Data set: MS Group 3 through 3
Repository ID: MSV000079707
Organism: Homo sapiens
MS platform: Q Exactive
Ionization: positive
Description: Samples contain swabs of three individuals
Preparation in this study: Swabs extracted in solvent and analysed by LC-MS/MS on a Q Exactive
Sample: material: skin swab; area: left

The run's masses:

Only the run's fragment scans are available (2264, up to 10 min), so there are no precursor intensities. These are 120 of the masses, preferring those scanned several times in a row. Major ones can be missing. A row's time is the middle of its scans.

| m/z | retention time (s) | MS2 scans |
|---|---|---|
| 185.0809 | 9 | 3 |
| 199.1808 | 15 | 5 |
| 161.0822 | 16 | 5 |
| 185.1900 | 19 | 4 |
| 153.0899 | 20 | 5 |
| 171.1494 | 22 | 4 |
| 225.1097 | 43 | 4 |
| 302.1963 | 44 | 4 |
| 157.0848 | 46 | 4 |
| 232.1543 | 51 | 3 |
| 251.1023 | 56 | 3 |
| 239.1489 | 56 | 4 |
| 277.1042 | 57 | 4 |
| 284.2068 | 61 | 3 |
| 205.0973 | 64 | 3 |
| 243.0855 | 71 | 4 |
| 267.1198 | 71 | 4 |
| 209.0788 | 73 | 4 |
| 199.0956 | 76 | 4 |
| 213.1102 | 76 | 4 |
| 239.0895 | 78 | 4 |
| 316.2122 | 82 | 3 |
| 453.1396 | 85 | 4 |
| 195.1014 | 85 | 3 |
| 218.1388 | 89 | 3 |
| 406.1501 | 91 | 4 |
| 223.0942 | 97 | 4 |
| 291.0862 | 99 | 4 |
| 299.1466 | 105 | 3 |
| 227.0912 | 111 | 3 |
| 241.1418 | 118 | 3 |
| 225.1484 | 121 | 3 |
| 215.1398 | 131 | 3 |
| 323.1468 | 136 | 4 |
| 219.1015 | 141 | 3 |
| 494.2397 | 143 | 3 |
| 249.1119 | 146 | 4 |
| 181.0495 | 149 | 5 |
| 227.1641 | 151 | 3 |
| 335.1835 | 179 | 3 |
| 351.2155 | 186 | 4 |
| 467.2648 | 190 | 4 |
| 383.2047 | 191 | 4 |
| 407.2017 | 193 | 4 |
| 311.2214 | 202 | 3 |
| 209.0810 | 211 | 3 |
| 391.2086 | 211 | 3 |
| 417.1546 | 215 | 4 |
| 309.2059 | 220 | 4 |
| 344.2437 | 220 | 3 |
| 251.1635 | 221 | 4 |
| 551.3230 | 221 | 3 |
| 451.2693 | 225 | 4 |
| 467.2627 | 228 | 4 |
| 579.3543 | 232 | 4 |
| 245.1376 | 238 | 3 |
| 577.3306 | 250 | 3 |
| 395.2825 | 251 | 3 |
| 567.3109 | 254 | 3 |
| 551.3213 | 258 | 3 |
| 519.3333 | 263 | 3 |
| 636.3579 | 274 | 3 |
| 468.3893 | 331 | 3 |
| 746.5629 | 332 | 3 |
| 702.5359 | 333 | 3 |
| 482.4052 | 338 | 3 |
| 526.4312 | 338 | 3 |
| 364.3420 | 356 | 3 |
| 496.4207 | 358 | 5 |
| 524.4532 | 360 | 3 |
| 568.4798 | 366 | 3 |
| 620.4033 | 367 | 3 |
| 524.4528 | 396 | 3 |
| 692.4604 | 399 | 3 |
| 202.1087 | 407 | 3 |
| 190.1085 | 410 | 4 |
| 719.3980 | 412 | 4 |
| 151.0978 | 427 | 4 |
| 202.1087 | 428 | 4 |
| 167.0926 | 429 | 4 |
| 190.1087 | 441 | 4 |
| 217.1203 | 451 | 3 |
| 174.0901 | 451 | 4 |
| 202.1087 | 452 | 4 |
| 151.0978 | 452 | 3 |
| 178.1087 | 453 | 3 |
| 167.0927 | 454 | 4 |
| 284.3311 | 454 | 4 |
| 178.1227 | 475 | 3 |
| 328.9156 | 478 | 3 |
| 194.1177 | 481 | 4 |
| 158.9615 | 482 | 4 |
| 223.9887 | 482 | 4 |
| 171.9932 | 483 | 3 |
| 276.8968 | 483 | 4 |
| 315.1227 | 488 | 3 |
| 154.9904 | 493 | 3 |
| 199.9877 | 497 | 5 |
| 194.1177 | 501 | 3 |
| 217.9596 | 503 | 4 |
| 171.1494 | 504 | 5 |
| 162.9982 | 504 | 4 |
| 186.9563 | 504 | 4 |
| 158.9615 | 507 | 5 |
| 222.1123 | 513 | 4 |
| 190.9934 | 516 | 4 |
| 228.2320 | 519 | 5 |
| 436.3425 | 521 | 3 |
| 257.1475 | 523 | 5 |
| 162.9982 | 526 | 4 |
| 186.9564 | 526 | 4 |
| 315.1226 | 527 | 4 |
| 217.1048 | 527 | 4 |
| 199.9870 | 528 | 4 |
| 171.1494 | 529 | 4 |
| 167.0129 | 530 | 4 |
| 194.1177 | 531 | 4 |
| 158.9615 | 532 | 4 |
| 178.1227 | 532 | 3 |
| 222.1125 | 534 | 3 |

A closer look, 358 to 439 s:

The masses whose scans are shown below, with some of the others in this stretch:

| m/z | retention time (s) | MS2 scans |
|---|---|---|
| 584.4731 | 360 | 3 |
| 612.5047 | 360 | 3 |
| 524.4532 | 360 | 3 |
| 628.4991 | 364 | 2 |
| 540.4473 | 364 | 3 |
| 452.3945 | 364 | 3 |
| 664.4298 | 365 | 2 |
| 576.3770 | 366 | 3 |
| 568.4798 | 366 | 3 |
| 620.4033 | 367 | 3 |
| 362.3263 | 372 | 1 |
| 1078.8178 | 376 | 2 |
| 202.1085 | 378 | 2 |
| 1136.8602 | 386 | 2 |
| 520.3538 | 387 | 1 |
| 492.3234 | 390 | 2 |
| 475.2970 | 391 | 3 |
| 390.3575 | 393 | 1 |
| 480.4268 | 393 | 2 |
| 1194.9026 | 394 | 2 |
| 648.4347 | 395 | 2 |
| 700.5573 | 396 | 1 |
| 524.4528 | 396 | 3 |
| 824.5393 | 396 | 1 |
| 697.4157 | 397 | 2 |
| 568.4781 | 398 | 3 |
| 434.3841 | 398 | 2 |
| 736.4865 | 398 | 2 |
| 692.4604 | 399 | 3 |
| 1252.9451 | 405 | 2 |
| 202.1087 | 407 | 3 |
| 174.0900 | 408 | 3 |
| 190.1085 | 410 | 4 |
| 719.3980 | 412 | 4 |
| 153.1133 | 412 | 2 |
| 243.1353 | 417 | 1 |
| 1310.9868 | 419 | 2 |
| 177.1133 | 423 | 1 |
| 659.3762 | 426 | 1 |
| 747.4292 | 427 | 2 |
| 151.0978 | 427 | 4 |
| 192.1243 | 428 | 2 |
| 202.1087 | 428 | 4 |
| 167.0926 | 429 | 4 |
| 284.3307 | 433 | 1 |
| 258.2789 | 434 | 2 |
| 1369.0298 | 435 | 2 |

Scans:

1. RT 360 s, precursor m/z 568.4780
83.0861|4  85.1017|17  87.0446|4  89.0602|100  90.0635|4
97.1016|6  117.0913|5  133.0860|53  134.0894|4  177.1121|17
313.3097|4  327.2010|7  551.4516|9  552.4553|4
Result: Composition C30H66NO8+; not identified further. (p = 1.00). Class: Organooxygen compounds.
Peak assignments: 551.4516 C30H63O8+ loss of NH3 | 327.2010 C14H31O8+ | 117.0913 C6H13O2+ | 97.1016 C7H13+ | 87.0446 C4H7O2+ | 85.1017 C6H13+ | 83.0861 C6H11+

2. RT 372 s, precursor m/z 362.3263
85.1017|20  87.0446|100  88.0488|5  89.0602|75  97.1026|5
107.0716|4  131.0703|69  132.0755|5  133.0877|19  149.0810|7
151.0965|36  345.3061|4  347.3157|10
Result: Likely formula C20H40O4 ([M+NH4]+, ion C20H44NO4+). (p = 0.80).
Peak assignments: 151.0965 C6H15O4+ | 149.0810 C6H13O4+ | 131.0703 C6H11O3+ | 87.0446 C4H7O2+ | 85.1017 C6H13+
Ranked candidates for C20H40O4 [M+NH4]+: CCCCCCCCCCCCCCOCCOCCOC(C)=O (in silico): 0.12 | other: 0.88

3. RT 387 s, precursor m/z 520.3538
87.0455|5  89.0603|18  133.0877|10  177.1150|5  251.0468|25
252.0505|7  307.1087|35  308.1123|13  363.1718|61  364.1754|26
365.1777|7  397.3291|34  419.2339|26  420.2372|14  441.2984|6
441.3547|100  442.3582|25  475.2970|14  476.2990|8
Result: Tentative composition C30H51NO4P+.

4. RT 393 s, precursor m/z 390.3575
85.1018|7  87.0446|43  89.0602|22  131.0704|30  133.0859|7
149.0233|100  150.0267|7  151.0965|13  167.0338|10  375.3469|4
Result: Tentative composition C22H48NO4+.

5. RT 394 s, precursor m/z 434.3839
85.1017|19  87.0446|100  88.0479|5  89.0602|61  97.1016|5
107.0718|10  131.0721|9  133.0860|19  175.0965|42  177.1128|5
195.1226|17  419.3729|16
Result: Likely formula C24H48O5 ([M+NH4]+, ion C24H52NO5+). (p = 0.83).
Peak assignments: 195.1226 C8H19O5+ | 175.0965 C8H15O4+ | 97.1016 C7H13+ | 87.0446 C4H7O2+ | 85.1017 C6H13+
Ranked candidates for C24H48O5 [M+NH4]+: 2-[2-(2-hexadecoxyethoxy)ethoxy]ethyl acetate, CCCCCCCCCCCCCCCCOCCOCCOCCOC(C)=O: 0.41 | other: 0.59

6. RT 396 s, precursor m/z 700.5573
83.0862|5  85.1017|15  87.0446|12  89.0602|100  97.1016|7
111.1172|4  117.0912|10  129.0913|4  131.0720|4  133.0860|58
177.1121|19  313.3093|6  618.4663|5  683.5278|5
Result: Tentatively CCCCCCCCCCCCCCCCOCCOCCOCCOCCOCCOCCOCCOCCOCCOCCO or a related isomer (C36H74O11, [M+NH4]+). (p = 0.50). Class: Organooxygen compounds.
Peak assignments: 313.3093 C20H41O2+ | 177.1121 C8H17O4+ | 133.0860 C6H13O3+ | 129.0913 C7H13O2+ | 117.0912 C6H13O2+ | 111.1172 C8H15+ | 97.1016 C7H13+ | 89.0602 C4H9O2+ | 87.0446 C4H7O2+ | 85.1017 C6H13+ | 83.0862 C6H11+

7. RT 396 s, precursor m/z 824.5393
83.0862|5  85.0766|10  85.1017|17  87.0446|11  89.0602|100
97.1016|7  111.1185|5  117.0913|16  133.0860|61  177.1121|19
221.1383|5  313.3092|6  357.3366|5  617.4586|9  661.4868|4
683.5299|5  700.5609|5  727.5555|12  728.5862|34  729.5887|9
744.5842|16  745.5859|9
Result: Likely formula C38H78O15S ([M+NH4]+, ion C38H82NO15S+). (p = 0.72).
Peak assignments: 727.5555 C38H79O12+ loss of H3NO3S | 683.5299 C36H75O11+ loss of C2H7NO4S | 661.4868 C36H69O10+ | 357.3366 C22H45O3+ | 313.3092 C20H41O2+ | 221.1383 C10H21O5+ | 177.1121 C8H17O4+ | 133.0860 C6H13O3+ | 117.0913 C6H13O2+ | 97.1016 C7H13+ | 89.0602 C4H9O2+ | 87.0446 C4H7O2+ | 85.1017 C6H13+ | 83.0862 C6H11+
Ranked candidates for C38H78O15S [M+NH4]+: CCCCCCCCCCCCCCCCOCCOCCOCCOCCOCCOCCOCCOCCOCCOCCOCCOS(=O)(=O)O (in silico): 0.16 | other: 0.84

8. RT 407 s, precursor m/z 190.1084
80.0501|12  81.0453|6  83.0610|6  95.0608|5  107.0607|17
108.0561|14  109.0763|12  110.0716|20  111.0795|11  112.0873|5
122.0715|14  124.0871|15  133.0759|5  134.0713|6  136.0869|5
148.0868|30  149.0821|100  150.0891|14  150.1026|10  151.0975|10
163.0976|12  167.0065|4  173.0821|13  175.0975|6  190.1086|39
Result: Composition C9H12N5+; not identified further. (p = 0.97).
Peak assignments: 190.1086 precursor | 173.0821 C9H9N4+ loss of NH3 | 163.0976 C8H11N4+ loss of HCN | 151.0975 C7H11N4+ loss of C2HN | 150.1026 C8H12N3+ loss of CN2 | 149.0821 C7H9N4+ loss of C2H3N | 148.0868 C8H10N3+ loss of CH2N2 | 136.0869 C7H10N3+ loss of C2H2N2 | 134.0713 C7H8N3+ loss of C2H4N2 | 133.0759 C8H9N2+ loss of CH3N3 | 124.0871 C6H10N3+ loss of C3H2N2 | 122.0715 C6H8N3+ loss of C3H4N2 | 112.0873 C5H10N3+ loss of C4H2N2 | 110.0716 C5H8N3+ loss of C4H4N2 | 109.0763 C6H9N2+ loss of C3H3N3 | 108.0561 C5H6N3+ loss of C4H6N2 | 107.0607 C6H7N2+ loss of C3H5N3 | 95.0608 C5H7N2+ loss of C4H5N3 | 83.0610 C4H7N2+ loss of C5H5N3 | 81.0453 C4H5N2+ loss of C5H7N3 | 80.0501 C5H6N+ loss of C4H6N4

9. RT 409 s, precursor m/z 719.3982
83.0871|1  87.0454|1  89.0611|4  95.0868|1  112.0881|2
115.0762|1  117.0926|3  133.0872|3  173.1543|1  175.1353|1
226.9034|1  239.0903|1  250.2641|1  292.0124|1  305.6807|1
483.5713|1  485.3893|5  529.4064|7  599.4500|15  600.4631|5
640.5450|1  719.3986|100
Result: Tentative composition C37H60NaO12+. A better scan would help confirm this.

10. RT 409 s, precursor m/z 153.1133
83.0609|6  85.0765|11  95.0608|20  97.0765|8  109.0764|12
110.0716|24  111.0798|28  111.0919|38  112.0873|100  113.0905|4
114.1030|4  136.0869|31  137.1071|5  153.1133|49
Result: Composition C7H13N4+; not identified further. (p = 1.00).
Peak assignments: 153.1133 precursor | 136.0869 C7H10N3+ loss of NH3 | 114.1030 C5H12N3+ loss of C2HN | 112.0873 C5H10N3+ loss of C2H3N | 111.0919 C6H11N2+ loss of CH2N2 | 110.0716 C5H8N3+ loss of C2H5N | 109.0764 C6H9N2+ loss of CH4N2 | 97.0765 C5H9N2+ loss of C2H4N2 | 95.0608 C5H7N2+ loss of C2H6N2 | 85.0765 C4H9N2+ loss of C3H4N2 | 83.0609 C4H7N2+ loss of C3H6N2

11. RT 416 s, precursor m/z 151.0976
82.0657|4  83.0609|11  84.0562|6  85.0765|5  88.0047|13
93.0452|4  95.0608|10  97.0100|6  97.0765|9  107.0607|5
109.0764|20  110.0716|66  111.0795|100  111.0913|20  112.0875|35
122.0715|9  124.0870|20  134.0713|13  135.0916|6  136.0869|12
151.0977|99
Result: Composition C7H11N4+; not identified further. (p = 0.99).
Peak assignments: 151.0977 precursor | 134.0713 C7H8N3+ loss of NH3 | 124.0870 C6H10N3+ loss of HCN | 122.0715 C6H8N3+ loss of CH3N | 112.0875 C5H10N3+ loss of C2HN | 111.0913 C6H11N2+ loss of CN2 | 110.0716 C5H8N3+ loss of C2H3N | 109.0764 C6H9N2+ loss of CH2N2 | 107.0607 C6H7N2+ loss of CH4N2 | 97.0765 C5H9N2+ loss of C2H2N2 | 95.0608 C5H7N2+ loss of C2H4N2 | 93.0452 C5H5N2+ loss of C2H6N2 | 85.0765 C4H9N2+ loss of C3H2N2 | 84.0562 C3H6N3+ loss of C4H5N | 83.0609 C4H7N2+ loss of C3H4N2 | 82.0657 C5H8N+ loss of C2H3N3

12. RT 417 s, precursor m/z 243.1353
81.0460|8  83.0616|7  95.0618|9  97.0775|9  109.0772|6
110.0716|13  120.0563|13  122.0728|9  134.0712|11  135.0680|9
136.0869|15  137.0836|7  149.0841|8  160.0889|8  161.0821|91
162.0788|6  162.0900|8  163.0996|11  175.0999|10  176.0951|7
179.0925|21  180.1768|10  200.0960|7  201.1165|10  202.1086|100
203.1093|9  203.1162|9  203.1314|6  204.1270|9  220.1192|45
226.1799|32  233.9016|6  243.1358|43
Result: Composition C12H15N6+; not identified further. Another ion of the same compound would help confirm this. (p = 0.97).
Peak assignments: 243.1358 precursor | 202.1086 C10H12N5+ loss of C2H3N | 161.0821 C8H9N4+ loss of C4H6N2 | 136.0869 C7H10N3+ loss of C5H5N3 | 134.0712 C7H8N3+ loss of C5H7N3 | 120.0563 C6H6N3+ loss of C6H9N3 | 110.0716 C5H8N3+ loss of C7H7N3

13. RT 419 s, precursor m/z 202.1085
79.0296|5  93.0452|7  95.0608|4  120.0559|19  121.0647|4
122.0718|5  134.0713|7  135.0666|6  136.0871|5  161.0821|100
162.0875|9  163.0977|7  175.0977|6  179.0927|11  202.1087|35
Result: Composition C10H12N5+; not identified further. (p = 0.99).
Peak assignments: 202.1087 precursor | 175.0977 C9H11N4+ loss of HCN | 163.0977 C8H11N4+ loss of C2HN | 161.0821 C8H9N4+ loss of C2H3N | 136.0871 C7H10N3+ loss of C3H2N2 | 134.0713 C7H8N3+ loss of C3H4N2 | 122.0718 C6H8N3+ loss of C4H4N2 | 120.0559 C6H6N3+ loss of C4H6N2 | 95.0608 C5H7N2+ loss of C5H5N3 | 93.0452 C5H5N2+ loss of C5H7N3 | 79.0296 C4H3N2+ loss of C6H9N3

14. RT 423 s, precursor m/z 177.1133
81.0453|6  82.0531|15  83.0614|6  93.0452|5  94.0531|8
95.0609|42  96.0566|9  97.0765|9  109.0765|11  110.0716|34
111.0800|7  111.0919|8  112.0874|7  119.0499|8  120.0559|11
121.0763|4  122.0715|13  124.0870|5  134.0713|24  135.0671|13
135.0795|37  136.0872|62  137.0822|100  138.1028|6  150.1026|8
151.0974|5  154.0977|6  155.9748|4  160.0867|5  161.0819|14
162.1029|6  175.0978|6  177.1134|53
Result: Composition C9H13N4+; not identified further. (p = 0.99).
Peak assignments: 177.1134 precursor | 161.0819 C8H9N4+ loss of CH4 | 160.0867 C9H10N3+ loss of NH3 | 151.0974 C7H11N4+ loss of C2H2 | 150.1026 C8H12N3+ loss of HCN | 138.1028 C7H12N3+ loss of C2HN | 137.0822 C6H9N4+ loss of C3H4 | 136.0872 C7H10N3+ loss of C2H3N | 134.0713 C7H8N3+ loss of C2H5N | 124.0870 C6H10N3+ loss of C3H3N | 122.0715 C6H8N3+ loss of C3H5N | 121.0763 C7H9N2+ loss of C2H4N2 | 120.0559 C6H6N3+ loss of C3H7N | 112.0874 C5H10N3+ loss of C4H3N | 111.0919 C6H11N2+ loss of C3H2N2 | 110.0716 C5H8N3+ loss of C4H5N | 109.0765 C6H9N2+ loss of C3H4N2 | 97.0765 C5H9N2+ loss of C4H4N2 | 96.0566 C4H6N3+ loss of C5H7N | 95.0609 C5H7N2+ loss of C4H6N2 | 93.0452 C5H5N2+ loss of C4H8N2 | 83.0614 C4H7N2+ loss of C5H6N2 | 81.0453 C4H5N2+ loss of C5H8N2

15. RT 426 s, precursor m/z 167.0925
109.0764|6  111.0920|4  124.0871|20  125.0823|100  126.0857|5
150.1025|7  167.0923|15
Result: Likely formula C7H10N4O ([M+H]+, ion C7H11N4O+). (p = 0.95). Class: Organonitrogen compounds.
Peak assignments: 167.0923 precursor | 125.0823 C5H9N4+ loss of C2H2O | 124.0871 C6H10N3+ loss of HNCO | 111.0920 C6H11N2+ loss of CN2O | 109.0764 C6H9N2+ loss of CH2N2O
Ranked candidates for C7H10N4O [M+H]+: CC(=O)Nc1nc(C)nc(C)n1 (in silico): 0.06 | CC(=O)Nc1nnc(C)c(C)n1 (in silico): 0.05 | N-[6-(methylamino)pyrimidin-4-yl]acetamide, CNc1cc(NC(C)=O)ncn1: 0.04 | other: 0.85

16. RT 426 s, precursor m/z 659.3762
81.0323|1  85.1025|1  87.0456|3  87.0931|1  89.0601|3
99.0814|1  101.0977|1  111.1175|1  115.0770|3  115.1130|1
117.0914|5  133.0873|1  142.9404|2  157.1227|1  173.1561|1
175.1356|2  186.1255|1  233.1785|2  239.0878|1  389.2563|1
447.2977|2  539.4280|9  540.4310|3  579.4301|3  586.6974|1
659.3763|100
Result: By mass alone: 157.1227 C9H17O2+, 117.0914 C6H13O2+, 111.1175 C8H15+, 89.0601 C4H9O2+. Commonly read as 89.0601 (polyethylene glycol unit), though other structures fit.

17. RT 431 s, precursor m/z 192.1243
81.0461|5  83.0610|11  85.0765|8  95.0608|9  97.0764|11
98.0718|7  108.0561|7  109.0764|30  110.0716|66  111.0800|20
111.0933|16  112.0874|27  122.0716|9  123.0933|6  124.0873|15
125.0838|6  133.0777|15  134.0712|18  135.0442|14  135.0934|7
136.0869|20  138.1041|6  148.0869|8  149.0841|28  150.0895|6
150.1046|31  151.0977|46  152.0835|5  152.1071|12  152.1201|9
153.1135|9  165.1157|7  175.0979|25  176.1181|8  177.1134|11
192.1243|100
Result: Composition C9H14N5+; not identified further. (p = 0.96).
Peak assignments: 192.1243 precursor | 175.0979 C9H11N4+ loss of NH3 | 153.1135 C7H13N4+ loss of C2HN | 151.0977 C7H11N4+ loss of C2H3N | 148.0869 C8H10N3+ loss of CH4N2 | 136.0869 C7H10N3+ loss of C2H4N2 | 134.0712 C7H8N3+ loss of C2H6N2 | 124.0873 C6H10N3+ loss of C3H4N2 | 122.0716 C6H8N3+ loss of C3H6N2 | 112.0874 C5H10N3+ loss of C4H4N2 | 110.0716 C5H8N3+ loss of C4H6N2 | 109.0764 C6H9N2+ loss of C3H5N3 | 108.0561 C5H6N3+ loss of C4H8N2 | 98.0718 C4H8N3+ loss of C5H6N2 | 97.0764 C5H9N2+ loss of C4H5N3 | 95.0608 C5H7N2+ loss of C4H7N3 | 85.0765 C4H9N2+ loss of C5H5N3 | 83.0610 C4H7N2+ loss of C5H7N3

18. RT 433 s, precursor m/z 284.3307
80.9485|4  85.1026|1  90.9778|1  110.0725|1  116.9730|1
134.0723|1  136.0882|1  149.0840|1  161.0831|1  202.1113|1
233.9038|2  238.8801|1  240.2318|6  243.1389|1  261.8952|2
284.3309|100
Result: Tentative composition C19H42N+. This spectrum alone may not be enough to confirm it.

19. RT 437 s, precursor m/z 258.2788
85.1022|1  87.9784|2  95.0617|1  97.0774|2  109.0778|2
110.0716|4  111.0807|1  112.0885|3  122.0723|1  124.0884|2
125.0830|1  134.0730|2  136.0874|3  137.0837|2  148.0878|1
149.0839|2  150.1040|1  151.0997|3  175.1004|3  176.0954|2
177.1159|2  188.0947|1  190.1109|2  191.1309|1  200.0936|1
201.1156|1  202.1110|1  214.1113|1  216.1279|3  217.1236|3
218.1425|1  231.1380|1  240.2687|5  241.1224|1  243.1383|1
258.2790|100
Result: Tentative composition C16H36NO+.

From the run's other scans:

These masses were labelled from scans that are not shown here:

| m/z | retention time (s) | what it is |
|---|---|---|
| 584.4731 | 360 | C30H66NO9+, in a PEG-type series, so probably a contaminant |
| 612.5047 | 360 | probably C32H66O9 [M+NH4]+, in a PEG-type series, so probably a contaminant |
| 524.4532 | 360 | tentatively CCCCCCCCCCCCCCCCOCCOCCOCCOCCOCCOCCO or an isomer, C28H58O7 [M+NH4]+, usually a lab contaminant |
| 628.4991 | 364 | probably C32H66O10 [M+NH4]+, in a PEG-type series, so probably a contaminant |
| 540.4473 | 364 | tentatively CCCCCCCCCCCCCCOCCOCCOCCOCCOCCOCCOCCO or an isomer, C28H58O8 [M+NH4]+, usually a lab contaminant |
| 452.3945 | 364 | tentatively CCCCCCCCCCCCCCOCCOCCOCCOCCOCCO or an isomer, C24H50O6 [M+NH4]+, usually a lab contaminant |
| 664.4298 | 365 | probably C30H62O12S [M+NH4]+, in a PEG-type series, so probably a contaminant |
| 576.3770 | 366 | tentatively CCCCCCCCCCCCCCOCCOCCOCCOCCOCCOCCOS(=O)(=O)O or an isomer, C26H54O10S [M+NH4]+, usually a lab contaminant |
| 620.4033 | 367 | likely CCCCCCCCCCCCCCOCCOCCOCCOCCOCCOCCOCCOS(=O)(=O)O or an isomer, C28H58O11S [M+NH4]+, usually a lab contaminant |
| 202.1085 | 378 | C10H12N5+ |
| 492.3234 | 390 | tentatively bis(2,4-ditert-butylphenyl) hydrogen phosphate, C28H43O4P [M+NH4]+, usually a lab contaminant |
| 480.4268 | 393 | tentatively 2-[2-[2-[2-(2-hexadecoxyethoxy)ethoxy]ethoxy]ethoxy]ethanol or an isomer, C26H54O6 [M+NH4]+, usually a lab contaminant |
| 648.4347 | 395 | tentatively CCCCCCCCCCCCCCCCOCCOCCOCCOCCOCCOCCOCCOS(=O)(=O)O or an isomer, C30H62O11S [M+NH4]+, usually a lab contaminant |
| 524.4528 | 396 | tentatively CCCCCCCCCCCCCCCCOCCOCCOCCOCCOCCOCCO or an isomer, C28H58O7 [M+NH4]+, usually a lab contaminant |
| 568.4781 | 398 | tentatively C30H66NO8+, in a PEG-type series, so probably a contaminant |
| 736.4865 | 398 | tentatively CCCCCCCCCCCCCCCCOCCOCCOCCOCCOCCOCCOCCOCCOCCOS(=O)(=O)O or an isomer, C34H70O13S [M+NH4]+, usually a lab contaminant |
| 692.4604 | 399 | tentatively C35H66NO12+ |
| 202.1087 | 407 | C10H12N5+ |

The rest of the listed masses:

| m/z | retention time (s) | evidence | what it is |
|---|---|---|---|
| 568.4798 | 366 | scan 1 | C30H66NO8+, in a PEG-type series, so probably a contaminant |
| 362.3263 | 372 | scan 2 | probably C20H40O4 [M+NH4]+ |
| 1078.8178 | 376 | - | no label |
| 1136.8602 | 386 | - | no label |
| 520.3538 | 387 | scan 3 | tentatively C30H51NO4P+ |
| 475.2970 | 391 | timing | probably [M+H]+ of the molecule that gives 492.3234 (C28H43O4P), usually a lab contaminant |
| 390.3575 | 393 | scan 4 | tentatively C22H48NO4+ |
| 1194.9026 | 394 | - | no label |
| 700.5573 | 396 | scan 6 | tentatively CCCCCCCCCCCCCCCCOCCOCCOCCOCCOCCOCCOCCOCCOCCOCCO or an isomer, C36H74O11 [M+NH4]+, usually a lab contaminant |
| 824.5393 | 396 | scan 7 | probably C38H78O15S [M+NH4]+ |
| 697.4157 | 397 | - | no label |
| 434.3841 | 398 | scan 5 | probably C24H48O5 [M+NH4]+ |
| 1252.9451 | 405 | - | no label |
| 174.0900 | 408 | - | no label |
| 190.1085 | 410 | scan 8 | C9H12N5+ |
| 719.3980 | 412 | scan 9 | tentatively C37H60NaO12+ |
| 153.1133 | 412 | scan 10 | C7H13N4+ |
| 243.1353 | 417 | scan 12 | probably C12H15N6+ |
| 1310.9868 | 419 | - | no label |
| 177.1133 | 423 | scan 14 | C9H13N4+ |
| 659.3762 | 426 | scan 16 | no label |
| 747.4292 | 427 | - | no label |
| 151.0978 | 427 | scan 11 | C7H11N4+ |
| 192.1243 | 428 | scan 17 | C9H14N5+ |
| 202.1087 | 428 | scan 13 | C10H12N5+ |
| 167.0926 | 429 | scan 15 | probably C7H10N4O [M+H]+ |
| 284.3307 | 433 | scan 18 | tentatively C19H42N+ |
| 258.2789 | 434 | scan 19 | tentatively C16H36NO+ |
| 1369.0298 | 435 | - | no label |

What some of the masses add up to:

- At 390 s, 2 masses probably come from one molecule, tentatively bis(2,4-ditert-butylphenyl) hydrogen phosphate (C28H43O4P), usually a lab contaminant: 492.3234 [M+NH4]+ and 475.2970 [M+H]+.